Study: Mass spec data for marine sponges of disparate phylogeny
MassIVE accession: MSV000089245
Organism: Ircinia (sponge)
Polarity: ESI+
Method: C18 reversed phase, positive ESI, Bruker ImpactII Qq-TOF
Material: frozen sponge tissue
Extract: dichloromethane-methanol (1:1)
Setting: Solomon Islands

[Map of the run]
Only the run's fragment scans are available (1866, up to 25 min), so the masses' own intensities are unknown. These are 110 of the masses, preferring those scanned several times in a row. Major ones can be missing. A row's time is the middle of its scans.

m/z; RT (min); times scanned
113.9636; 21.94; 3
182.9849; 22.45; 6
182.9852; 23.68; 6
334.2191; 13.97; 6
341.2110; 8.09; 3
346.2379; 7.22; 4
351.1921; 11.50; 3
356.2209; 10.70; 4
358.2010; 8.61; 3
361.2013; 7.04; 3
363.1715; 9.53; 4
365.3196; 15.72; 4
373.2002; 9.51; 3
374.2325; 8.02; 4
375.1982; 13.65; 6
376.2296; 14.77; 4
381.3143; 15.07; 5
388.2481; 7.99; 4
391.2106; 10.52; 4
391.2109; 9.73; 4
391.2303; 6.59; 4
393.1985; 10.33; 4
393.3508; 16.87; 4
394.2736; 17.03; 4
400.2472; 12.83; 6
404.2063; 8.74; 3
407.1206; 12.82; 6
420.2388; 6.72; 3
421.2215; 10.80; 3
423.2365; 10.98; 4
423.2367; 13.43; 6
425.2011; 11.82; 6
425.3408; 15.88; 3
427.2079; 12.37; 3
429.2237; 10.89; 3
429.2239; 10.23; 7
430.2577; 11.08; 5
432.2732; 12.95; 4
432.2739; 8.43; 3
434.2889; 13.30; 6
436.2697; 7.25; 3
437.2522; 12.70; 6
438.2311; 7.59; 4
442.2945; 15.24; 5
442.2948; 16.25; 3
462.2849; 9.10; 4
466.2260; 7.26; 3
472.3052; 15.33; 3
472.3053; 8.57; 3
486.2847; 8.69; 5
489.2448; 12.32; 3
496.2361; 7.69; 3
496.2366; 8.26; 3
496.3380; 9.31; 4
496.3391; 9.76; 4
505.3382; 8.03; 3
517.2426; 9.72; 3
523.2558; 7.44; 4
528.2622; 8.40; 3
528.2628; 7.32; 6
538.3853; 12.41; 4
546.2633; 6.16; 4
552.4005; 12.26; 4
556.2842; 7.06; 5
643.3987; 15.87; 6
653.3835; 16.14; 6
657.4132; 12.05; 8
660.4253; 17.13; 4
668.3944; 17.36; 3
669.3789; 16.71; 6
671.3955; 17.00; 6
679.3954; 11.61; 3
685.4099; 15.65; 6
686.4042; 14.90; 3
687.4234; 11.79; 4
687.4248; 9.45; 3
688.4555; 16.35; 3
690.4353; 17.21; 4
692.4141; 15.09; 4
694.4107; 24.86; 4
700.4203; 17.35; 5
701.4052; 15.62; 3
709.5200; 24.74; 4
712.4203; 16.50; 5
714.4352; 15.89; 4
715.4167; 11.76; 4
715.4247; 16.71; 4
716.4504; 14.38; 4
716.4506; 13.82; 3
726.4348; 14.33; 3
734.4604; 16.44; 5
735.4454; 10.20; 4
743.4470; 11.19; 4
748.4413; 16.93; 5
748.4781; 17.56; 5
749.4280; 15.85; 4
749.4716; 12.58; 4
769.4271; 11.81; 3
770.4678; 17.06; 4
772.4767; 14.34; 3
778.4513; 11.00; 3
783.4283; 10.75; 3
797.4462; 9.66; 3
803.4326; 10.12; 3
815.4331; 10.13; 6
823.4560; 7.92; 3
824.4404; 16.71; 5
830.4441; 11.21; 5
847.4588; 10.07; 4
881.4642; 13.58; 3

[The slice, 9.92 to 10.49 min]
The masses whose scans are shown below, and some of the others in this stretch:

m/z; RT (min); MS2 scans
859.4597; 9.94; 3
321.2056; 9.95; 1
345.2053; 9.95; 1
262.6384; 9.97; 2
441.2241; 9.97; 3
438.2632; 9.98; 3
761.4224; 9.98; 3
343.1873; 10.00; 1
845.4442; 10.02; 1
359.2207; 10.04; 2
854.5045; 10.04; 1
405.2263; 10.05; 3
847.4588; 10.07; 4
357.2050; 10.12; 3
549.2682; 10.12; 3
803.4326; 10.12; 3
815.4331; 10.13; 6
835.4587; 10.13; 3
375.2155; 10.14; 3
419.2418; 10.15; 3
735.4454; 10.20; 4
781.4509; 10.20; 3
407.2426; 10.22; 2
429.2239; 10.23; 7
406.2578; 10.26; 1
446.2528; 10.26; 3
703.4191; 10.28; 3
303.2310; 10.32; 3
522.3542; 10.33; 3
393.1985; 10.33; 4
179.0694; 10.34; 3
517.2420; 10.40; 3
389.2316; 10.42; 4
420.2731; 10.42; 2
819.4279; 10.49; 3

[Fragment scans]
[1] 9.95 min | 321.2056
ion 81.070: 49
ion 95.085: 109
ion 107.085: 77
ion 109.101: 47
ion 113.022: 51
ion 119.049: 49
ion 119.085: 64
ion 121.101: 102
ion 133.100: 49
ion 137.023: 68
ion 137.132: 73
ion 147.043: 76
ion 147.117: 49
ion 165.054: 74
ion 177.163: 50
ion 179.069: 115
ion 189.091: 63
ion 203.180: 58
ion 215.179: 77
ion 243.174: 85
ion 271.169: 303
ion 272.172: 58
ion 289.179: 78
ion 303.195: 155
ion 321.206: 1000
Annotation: The ion is C19H29O4+.
Assigned peaks: 81.070: C6H9+; 95.085: C7H11+; 107.085: C8H11+; 109.101: C8H13+; 113.022: C5H5O3+; 119.049: C8H7O+; 119.085: C9H11+; 121.101: C9H13+; 133.100: C10H13+; 137.023: C7H5O3+; 147.043: C9H7O2+; 147.117: C11H15+; 165.054: C9H9O3+; 179.069: C10H11O3+; 189.091: C12H13O2+; 203.180: C15H23+; 215.179: C16H23+; 243.174: C17H23O+ (loss of C2H6O3); 271.169: C18H23O2+; 289.179: C18H25O3+ (loss of CH4O); 303.195: C19H27O3+ (loss of H2O); 321.206: precursor

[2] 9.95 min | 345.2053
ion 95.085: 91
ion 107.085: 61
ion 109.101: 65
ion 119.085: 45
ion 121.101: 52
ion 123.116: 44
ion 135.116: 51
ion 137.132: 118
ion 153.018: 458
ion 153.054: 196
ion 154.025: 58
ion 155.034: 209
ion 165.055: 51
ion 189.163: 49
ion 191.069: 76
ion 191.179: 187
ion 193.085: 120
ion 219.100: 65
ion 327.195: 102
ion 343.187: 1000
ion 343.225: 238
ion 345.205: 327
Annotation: The ion is C21H29O4+.
Assigned peaks: 95.085: C7H11+; 107.085: C8H11+; 109.101: C8H13+; 119.085: C9H11+; 121.101: C9H13+; 123.116: C9H15+; 135.116: C10H15+; 153.018: C7H5O4+; 153.054: C8H9O3+; 155.034: C7H7O4+; 165.055: C9H9O3+; 189.163: C14H21+; 191.069: C11H11O3+; 191.179: C14H23+; 193.085: C11H13O3+; 219.100: C13H15O3+; 327.195: C21H27O3+ (loss of H2O); 345.205: precursor

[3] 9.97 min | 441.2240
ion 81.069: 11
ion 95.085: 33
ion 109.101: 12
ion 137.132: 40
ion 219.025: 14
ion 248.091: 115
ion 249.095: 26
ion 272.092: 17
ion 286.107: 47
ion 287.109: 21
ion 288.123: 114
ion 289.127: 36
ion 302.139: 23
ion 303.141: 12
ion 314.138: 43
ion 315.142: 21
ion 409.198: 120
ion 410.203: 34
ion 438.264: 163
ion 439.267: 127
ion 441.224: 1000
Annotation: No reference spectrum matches. Formula: undetermined. Precursor loses CH4O to 409.198. By mass alone: 109.101 C8H13+, 95.085 C7H11+, 81.069 C6H9+.

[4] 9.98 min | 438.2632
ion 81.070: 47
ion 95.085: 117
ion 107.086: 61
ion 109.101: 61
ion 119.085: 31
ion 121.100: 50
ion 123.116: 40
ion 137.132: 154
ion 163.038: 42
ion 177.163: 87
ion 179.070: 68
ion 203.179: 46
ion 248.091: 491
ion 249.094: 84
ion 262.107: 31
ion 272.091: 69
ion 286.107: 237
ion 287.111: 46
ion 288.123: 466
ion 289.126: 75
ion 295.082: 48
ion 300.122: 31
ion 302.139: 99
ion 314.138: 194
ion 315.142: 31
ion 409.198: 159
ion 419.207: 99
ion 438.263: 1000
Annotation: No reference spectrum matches. Candidate ion formulas, none certain: C27H36NO4+ 0.26. By mass alone: 123.116 C9H15+, 121.100 C9H13+, 109.101 C8H13+, 107.086 C8H11+, 95.085 C7H11+, 81.070 C6H9+.

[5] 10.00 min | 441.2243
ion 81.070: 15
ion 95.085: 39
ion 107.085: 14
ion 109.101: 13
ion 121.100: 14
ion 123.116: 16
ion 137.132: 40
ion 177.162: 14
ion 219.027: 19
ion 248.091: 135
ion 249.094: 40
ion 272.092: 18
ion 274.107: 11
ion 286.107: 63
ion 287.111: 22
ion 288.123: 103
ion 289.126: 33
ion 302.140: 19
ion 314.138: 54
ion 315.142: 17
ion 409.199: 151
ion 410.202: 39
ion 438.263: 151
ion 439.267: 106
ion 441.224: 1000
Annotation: Best ion formula, uncertain: C24H34NaO6+. This ion alone may not settle the call.

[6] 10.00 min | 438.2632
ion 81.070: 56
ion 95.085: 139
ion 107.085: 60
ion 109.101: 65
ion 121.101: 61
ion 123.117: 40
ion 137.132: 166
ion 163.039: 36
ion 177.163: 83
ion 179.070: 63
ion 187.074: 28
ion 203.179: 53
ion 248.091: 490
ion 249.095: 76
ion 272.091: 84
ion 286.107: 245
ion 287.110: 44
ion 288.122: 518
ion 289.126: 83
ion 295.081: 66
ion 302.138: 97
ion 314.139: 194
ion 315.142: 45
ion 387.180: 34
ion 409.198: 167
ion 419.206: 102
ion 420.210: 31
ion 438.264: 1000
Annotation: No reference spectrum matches. Candidate ion formulas, none certain: C27H36NO4+ 0.33. By mass alone: 123.117 C9H15+, 121.101 C9H13+, 109.101 C8H13+, 95.085 C7H11+, 81.070 C6H9+.

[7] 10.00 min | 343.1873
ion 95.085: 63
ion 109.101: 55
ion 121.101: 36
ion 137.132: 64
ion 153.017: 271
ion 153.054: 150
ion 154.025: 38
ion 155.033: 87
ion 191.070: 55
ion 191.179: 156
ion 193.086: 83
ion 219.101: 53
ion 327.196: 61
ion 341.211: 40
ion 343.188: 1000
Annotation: Best ion formula, uncertain: C17H23N6O2+. This spectrum alone may not be enough to confirm it.
Candidates for C17H22N6O2 [M+H]+, with the chance of each: NC(N)=NCCCC1NC(=O)C(Cc2c[nH]c3ccccc23)NC1=O, p=18%; other, p=82%
Assigned peaks: 95.085: C7H11+; 109.101: C8H13+; 121.101: C9H13+; 343.188: precursor

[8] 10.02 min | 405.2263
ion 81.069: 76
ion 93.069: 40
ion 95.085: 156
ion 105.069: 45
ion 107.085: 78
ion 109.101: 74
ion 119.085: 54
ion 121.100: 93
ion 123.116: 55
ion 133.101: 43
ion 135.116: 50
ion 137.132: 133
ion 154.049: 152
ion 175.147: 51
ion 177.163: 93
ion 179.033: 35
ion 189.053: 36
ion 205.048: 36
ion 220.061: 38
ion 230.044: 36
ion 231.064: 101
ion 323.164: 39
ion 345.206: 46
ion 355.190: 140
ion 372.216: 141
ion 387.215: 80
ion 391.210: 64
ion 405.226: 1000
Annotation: Best ion formula, uncertain: C23H33O6+.
Assigned peaks: 81.069: C6H9+; 93.069: C7H9+; 95.085: C7H11+; 105.069: C8H9+; 107.085: C8H11+; 109.101: C8H13+; 119.085: C9H11+; 121.100: C9H13+; 123.116: C9H15+; 133.101: C10H13+; 135.116: C10H15+; 175.147: C13H19+; 179.033: C9H7O4+; 189.053: C11H9O3+; 205.048: C11H9O4+; 231.064: C13H11O4+; 323.164: C21H23O3+; 345.206: C21H29O4+ (loss of C2H4O2); 355.190: C22H27O4+; 387.215: C23H31O5+ (loss of H2O); 391.210: C22H31O6+ (loss of CH2); 405.226: precursor

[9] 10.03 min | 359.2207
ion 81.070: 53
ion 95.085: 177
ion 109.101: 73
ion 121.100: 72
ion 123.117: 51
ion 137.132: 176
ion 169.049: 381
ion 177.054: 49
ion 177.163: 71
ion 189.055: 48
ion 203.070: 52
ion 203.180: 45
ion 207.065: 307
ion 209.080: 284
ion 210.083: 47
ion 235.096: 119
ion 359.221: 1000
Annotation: C22H31O4+; most likely C22H30O4 as [M+H]+. No structure assigned.
Assigned peaks: 81.070: C6H9+; 95.085: C7H11+; 109.101: C8H13+; 121.100: C9H13+; 123.117: C9H15+; 169.049: C8H9O4+; 177.054: C10H9O3+; 189.055: C11H9O3+; 203.070: C12H11O3+; 203.180: C15H23+; 207.065: C11H11O4+; 209.080: C11H13O4+; 235.096: C13H15O4+; 359.221: precursor

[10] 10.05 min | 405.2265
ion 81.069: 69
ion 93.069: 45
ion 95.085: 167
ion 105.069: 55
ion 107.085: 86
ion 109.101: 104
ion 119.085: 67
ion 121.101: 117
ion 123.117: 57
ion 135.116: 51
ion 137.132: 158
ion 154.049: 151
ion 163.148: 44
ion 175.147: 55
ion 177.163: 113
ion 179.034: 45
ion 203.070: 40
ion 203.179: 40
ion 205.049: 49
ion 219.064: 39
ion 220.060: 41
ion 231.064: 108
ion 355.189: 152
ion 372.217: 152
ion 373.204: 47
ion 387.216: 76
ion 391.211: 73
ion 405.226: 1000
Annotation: Best ion formula, uncertain: C23H33O6+.
Assigned peaks: 81.069: C6H9+; 93.069: C7H9+; 95.085: C7H11+; 105.069: C8H9+; 107.085: C8H11+; 109.101: C8H13+; 119.085: C9H11+; 121.101: C9H13+; 123.117: C9H15+; 135.116: C10H15+; 163.148: C12H19+; 175.147: C13H19+; 179.034: C9H7O4+; 203.070: C12H11O3+; 203.179: C15H23+; 205.049: C11H9O4+; 219.064: C12H11O4+; 231.064: C13H11O4+; 355.189: C22H27O4+; 387.216: C23H31O5+ (loss of H2O); 391.211: C22H31O6+ (loss of CH2); 405.226: precursor

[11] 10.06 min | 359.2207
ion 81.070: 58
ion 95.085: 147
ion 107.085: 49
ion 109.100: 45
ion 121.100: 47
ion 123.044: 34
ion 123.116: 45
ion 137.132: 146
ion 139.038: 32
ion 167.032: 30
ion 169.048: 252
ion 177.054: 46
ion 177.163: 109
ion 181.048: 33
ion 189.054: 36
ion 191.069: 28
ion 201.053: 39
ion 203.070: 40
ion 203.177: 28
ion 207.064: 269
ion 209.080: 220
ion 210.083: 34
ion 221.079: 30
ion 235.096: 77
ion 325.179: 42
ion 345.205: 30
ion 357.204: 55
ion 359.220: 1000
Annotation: C22H31O4+; most likely C22H30O4 as [M+H]+. No structure assigned.
Assigned peaks: 81.070: C6H9+; 95.085: C7H11+; 107.085: C8H11+; 109.100: C8H13+; 121.100: C9H13+; 123.044: C7H7O2+; 123.116: C9H15+; 139.038: C7H7O3+; 167.032: C8H7O4+; 169.048: C8H9O4+; 177.054: C10H9O3+; 181.048: C9H9O4+; 189.054: C11H9O3+; 191.069: C11H11O3+; 201.053: C12H9O3+; 203.070: C12H11O3+; 203.177: C15H23+; 207.064: C11H11O4+; 209.080: C11H13O4+; 221.079: C12H13O4+; 235.096: C13H15O4+; 325.179: C21H25O3+; 345.205: C21H29O4+ (loss of CH2); 359.220: precursor

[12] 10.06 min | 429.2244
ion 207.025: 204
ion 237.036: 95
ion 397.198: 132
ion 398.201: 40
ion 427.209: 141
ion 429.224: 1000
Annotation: Best ion formula, uncertain: C23H34NaO6+.
Assigned peaks: 207.025: C8H8NaO5+; 237.036: C9H10NaO6+; 397.198: C22H30NaO5+ (loss of CH4O); 429.224: precursor

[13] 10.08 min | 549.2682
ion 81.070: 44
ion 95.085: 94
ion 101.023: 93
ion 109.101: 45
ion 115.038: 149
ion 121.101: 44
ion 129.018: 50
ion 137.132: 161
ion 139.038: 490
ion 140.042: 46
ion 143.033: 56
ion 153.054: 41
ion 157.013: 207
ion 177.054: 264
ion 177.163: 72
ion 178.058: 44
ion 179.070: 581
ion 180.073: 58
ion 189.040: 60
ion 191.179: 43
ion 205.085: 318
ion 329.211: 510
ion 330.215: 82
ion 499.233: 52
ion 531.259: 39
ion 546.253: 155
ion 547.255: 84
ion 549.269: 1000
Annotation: Best ion formula, uncertain: C29H41O10+.
Assigned peaks: 81.070: C6H9+; 95.085: C7H11+; 101.023: C4H5O3+; 109.101: C8H13+; 115.038: C5H7O3+; 121.101: C9H13+; 129.018: C5H5O4+; 139.038: C7H7O3+; 143.033: C6H7O4+; 153.054: C8H9O3+; 157.013: C6H5O5+; 177.054: C10H9O3+; 179.070: C10H11O3+; 189.040: C7H9O6+; 191.179: C14H23+; 205.085: C12H13O3+; 329.211: C21H29O3+; 499.233: C28H35O8+; 531.259: C29H39O9+ (loss of H2O); 549.269: precursor

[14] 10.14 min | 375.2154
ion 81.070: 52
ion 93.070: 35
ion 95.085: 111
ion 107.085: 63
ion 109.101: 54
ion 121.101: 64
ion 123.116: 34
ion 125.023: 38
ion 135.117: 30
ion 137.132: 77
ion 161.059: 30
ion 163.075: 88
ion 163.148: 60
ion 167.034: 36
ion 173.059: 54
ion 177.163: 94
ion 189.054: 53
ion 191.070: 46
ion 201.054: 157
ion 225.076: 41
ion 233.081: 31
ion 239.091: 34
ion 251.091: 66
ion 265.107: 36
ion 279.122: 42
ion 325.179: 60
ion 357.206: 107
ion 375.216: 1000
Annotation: Best ion formula, uncertain: C22H31O5+.
Assigned peaks: 81.070: C6H9+; 93.070: C7H9+; 95.085: C7H11+; 107.085: C8H11+; 109.101: C8H13+; 121.101: C9H13+; 123.116: C9H15+; 125.023: C6H5O3+; 135.117: C10H15+; 161.059: C10H9O2+; 163.075: C10H11O2+; 163.148: C12H19+; 167.034: C8H7O4+; 173.059: C11H9O2+; 189.054: C11H9O3+; 191.070: C11H11O3+; 201.054: C12H9O3+; 225.076: C11H13O5+; 233.081: C13H13O4+; 239.091: C12H15O5+; 251.091: C13H15O5+; 265.107: C14H17O5+; 279.122: C15H19O5+ (loss of C7H12); 325.179: C21H25O3+; 357.206: C22H29O4+ (loss of H2O); 375.216: precursor

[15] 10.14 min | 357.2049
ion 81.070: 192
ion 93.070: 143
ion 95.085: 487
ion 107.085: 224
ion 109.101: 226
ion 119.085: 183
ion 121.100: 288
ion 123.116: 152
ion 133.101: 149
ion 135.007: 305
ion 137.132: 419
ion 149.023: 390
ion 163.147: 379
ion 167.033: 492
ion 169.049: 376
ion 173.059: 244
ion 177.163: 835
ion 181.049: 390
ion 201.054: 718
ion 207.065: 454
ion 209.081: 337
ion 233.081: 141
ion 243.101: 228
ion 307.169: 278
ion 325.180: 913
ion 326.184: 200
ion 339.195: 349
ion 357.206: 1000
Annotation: The ion is C22H29O4+.
Assigned peaks: 81.070: C6H9+; 93.070: C7H9+; 95.085: C7H11+; 107.085: C8H11+; 109.101: C8H13+; 119.085: C9H11+; 121.100: C9H13+; 123.116: C9H15+; 133.101: C10H13+; 149.023: C8H5O3+; 163.147: C12H19+; 167.033: C8H7O4+; 169.049: C8H9O4+; 173.059: C11H9O2+; 181.049: C9H9O4+; 201.054: C12H9O3+; 207.065: C11H11O4+; 209.081: C11H13O4+; 233.081: C13H13O4+; 243.101: C15H15O3+; 307.169: C21H23O2+; 325.180: C21H25O3+ (loss of CH4O); 339.195: C22H27O3+ (loss of H2O); 357.206: precursor

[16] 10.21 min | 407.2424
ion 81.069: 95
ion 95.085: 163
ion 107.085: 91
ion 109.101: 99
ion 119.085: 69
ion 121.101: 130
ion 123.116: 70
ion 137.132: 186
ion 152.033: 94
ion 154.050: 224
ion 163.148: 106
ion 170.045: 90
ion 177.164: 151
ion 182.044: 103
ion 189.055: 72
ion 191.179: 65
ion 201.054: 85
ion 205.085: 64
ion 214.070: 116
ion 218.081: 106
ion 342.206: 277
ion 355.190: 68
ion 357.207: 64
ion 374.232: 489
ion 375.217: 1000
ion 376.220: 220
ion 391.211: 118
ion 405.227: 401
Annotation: Best ion formula, uncertain: C23H35O6+.

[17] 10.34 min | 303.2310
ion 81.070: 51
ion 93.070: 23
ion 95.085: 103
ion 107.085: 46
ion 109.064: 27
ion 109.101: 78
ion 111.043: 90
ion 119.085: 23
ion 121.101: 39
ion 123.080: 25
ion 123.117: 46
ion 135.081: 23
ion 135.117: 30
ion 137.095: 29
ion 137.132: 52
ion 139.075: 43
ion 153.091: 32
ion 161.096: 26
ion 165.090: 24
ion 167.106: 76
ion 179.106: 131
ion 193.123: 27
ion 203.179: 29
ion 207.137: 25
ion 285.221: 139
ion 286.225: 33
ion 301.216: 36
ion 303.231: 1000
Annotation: C20H31O2+; most likely C20H30O2 as [M+H]+. No structure assigned.
Assigned peaks: 81.070: C6H9+; 93.070: C7H9+; 95.085: C7H11+; 107.085: C8H11+; 109.064: C7H9O+; 109.101: C8H13+; 111.043: C6H7O2+; 119.085: C9H11+; 121.101: C9H13+; 123.080: C8H11O+; 123.117: C9H15+; 135.081: C9H11O+; 135.117: C10H15+; 137.095: C9H13O+; 139.075: C8H11O2+; 153.091: C9H13O2+; 161.096: C11H13O+; 165.090: C10H13O2+; 167.106: C10H15O2+; 179.106: C11H15O2+; 193.123: C12H17O2+; 203.179: C15H23+; 207.137: C13H19O2+ (loss of C7H12); 285.221: C20H29O+ (loss of H2O); 303.231: precursor

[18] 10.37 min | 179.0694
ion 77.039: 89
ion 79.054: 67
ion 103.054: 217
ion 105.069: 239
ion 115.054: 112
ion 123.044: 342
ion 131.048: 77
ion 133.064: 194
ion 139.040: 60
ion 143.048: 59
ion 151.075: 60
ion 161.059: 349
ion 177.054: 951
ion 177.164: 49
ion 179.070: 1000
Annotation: The ion is C10H11O3+.
Assigned peaks: 77.039: C6H5+; 79.054: C6H7+; 103.054: C8H7+ (loss of C2H4O3); 105.069: C8H9+ (loss of C2H2O3); 115.054: C9H7+ (loss of CH2O2 + H2O); 123.044: C7H7O2+ (loss of C3H4O); 131.048: C9H7O+ (loss of CH4O2); 133.064: C9H9O+ (loss of CH2O2); 139.040: C7H7O3+ (loss of C3H4); 143.048: C10H7O+ (loss of 2 H2O); 151.075: C9H11O2+ (loss of CO); 161.059: C10H9O2+ (loss of H2O); 179.070: precursor

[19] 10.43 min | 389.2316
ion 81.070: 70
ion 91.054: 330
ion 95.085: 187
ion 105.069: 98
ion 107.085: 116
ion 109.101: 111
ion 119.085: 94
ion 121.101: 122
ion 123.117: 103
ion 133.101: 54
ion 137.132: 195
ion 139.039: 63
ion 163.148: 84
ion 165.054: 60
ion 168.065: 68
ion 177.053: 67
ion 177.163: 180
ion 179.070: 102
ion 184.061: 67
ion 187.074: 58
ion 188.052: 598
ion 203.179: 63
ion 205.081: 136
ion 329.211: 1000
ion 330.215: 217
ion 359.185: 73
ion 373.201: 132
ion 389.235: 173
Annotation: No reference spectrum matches. Formula: undetermined. Precursor loses C2H4O2 to 329.211. By mass alone: 163.148 C12H19+, 133.101 C10H13+, 123.117 C9H15+, 121.101 C9H13+, 119.085 C9H11+, 109.101 C8H13+, 107.085 C8H11+, 105.069 C8H9+, 95.085 C7H11+, 91.054 C7H7+, 81.070 C6H9+.

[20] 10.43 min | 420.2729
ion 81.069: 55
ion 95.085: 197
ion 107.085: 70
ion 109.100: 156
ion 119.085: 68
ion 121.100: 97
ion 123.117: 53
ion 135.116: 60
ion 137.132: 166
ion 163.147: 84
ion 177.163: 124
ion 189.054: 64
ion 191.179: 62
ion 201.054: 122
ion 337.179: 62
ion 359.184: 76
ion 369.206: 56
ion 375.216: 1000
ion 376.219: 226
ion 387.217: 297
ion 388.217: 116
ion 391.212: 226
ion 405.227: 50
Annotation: Best ion formula, uncertain: C24H38NO5+.
Assigned peaks: 81.069: C6H9+; 95.085: C7H11+; 107.085: C8H11+; 109.100: C8H13+; 119.085: C9H11+; 121.100: C9H13+; 123.117: C9H15+; 135.116: C10H15+; 163.147: C12H19+; 189.054: C11H9O3+; 191.179: C14H23+; 201.054: C12H9O3+; 375.216: C22H31O5+ (loss of C2H7N)

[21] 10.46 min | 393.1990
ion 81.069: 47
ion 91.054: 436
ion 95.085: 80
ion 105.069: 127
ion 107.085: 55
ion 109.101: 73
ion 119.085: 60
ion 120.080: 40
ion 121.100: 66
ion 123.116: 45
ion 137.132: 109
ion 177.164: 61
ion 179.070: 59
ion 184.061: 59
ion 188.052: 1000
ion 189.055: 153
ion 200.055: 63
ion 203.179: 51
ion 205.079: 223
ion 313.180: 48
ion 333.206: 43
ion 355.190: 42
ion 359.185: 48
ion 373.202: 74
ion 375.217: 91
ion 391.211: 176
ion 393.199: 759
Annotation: C24H29N2OS+; most likely C24H28N2OS as [M+H]+. No structure assigned.
Assigned peaks: 81.069: C6H9+; 91.054: C7H7+; 95.085: C7H11+; 105.069: C8H9+; 107.085: C8H11+; 109.101: C8H13+; 119.085: C9H11+; 120.080: C8H10N+; 121.100: C9H13+; 123.116: C9H15+; 188.052: C11H10NS+; 203.179: C15H23+; 205.079: C11H13N2S+; 393.199: precursor

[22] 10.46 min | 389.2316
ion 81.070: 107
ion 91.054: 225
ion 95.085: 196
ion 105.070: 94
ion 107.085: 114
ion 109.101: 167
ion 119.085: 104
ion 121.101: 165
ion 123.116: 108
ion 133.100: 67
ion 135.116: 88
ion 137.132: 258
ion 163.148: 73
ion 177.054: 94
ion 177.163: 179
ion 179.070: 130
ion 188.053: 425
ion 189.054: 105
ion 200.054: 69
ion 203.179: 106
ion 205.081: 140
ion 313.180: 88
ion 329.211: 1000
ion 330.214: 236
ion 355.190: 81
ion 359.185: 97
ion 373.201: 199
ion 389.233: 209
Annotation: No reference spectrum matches. Formula: undetermined. Precursor loses C2H4O2 to 329.211. By mass alone: 163.148 C12H19+, 135.116 C10H15+, 123.116 C9H15+, 121.101 C9H13+, 119.085 C9H11+, 109.101 C8H13+, 107.085 C8H11+, 105.070 C8H9+, 95.085 C7H11+, 91.054 C7H7+, 81.070 C6H9+.

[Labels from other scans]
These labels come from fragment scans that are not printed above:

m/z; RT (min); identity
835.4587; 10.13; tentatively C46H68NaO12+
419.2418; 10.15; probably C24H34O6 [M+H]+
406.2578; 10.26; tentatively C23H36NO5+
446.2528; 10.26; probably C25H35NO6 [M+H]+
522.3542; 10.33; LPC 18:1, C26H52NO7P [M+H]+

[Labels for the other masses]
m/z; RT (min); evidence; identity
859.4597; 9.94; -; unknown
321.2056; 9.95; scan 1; C19H29O4+
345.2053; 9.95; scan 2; C21H29O4+
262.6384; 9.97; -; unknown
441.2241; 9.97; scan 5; tentatively C24H34NaO6+
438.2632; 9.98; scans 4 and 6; unknown
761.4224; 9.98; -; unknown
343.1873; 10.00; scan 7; tentatively C17H23N6O2+
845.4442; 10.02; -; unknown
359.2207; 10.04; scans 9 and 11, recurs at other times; probably C22H30O4 [M+H]+ (perhaps background, or a peak's tail)
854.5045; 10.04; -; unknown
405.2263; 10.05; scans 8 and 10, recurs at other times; tentatively C23H33O6+ (perhaps background, or a peak's tail)
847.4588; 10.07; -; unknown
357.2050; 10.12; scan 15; C22H29O4+
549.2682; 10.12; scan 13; tentatively C29H41O10+
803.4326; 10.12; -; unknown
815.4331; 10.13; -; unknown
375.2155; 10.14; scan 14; tentatively C22H31O5+
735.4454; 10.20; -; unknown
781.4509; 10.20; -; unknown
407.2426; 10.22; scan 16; tentatively C23H35O6+
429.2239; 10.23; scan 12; tentatively C23H34NaO6+
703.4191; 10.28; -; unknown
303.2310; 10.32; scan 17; probably C20H30O2 [M+H]+
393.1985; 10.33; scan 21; probably C24H28N2OS [M+H]+
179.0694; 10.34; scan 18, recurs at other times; C10H11O3+ (perhaps background, or a peak's tail)
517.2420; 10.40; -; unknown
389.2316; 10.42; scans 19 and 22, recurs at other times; unknown (perhaps background, or a peak's tail)
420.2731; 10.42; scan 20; tentatively C24H38NO5+
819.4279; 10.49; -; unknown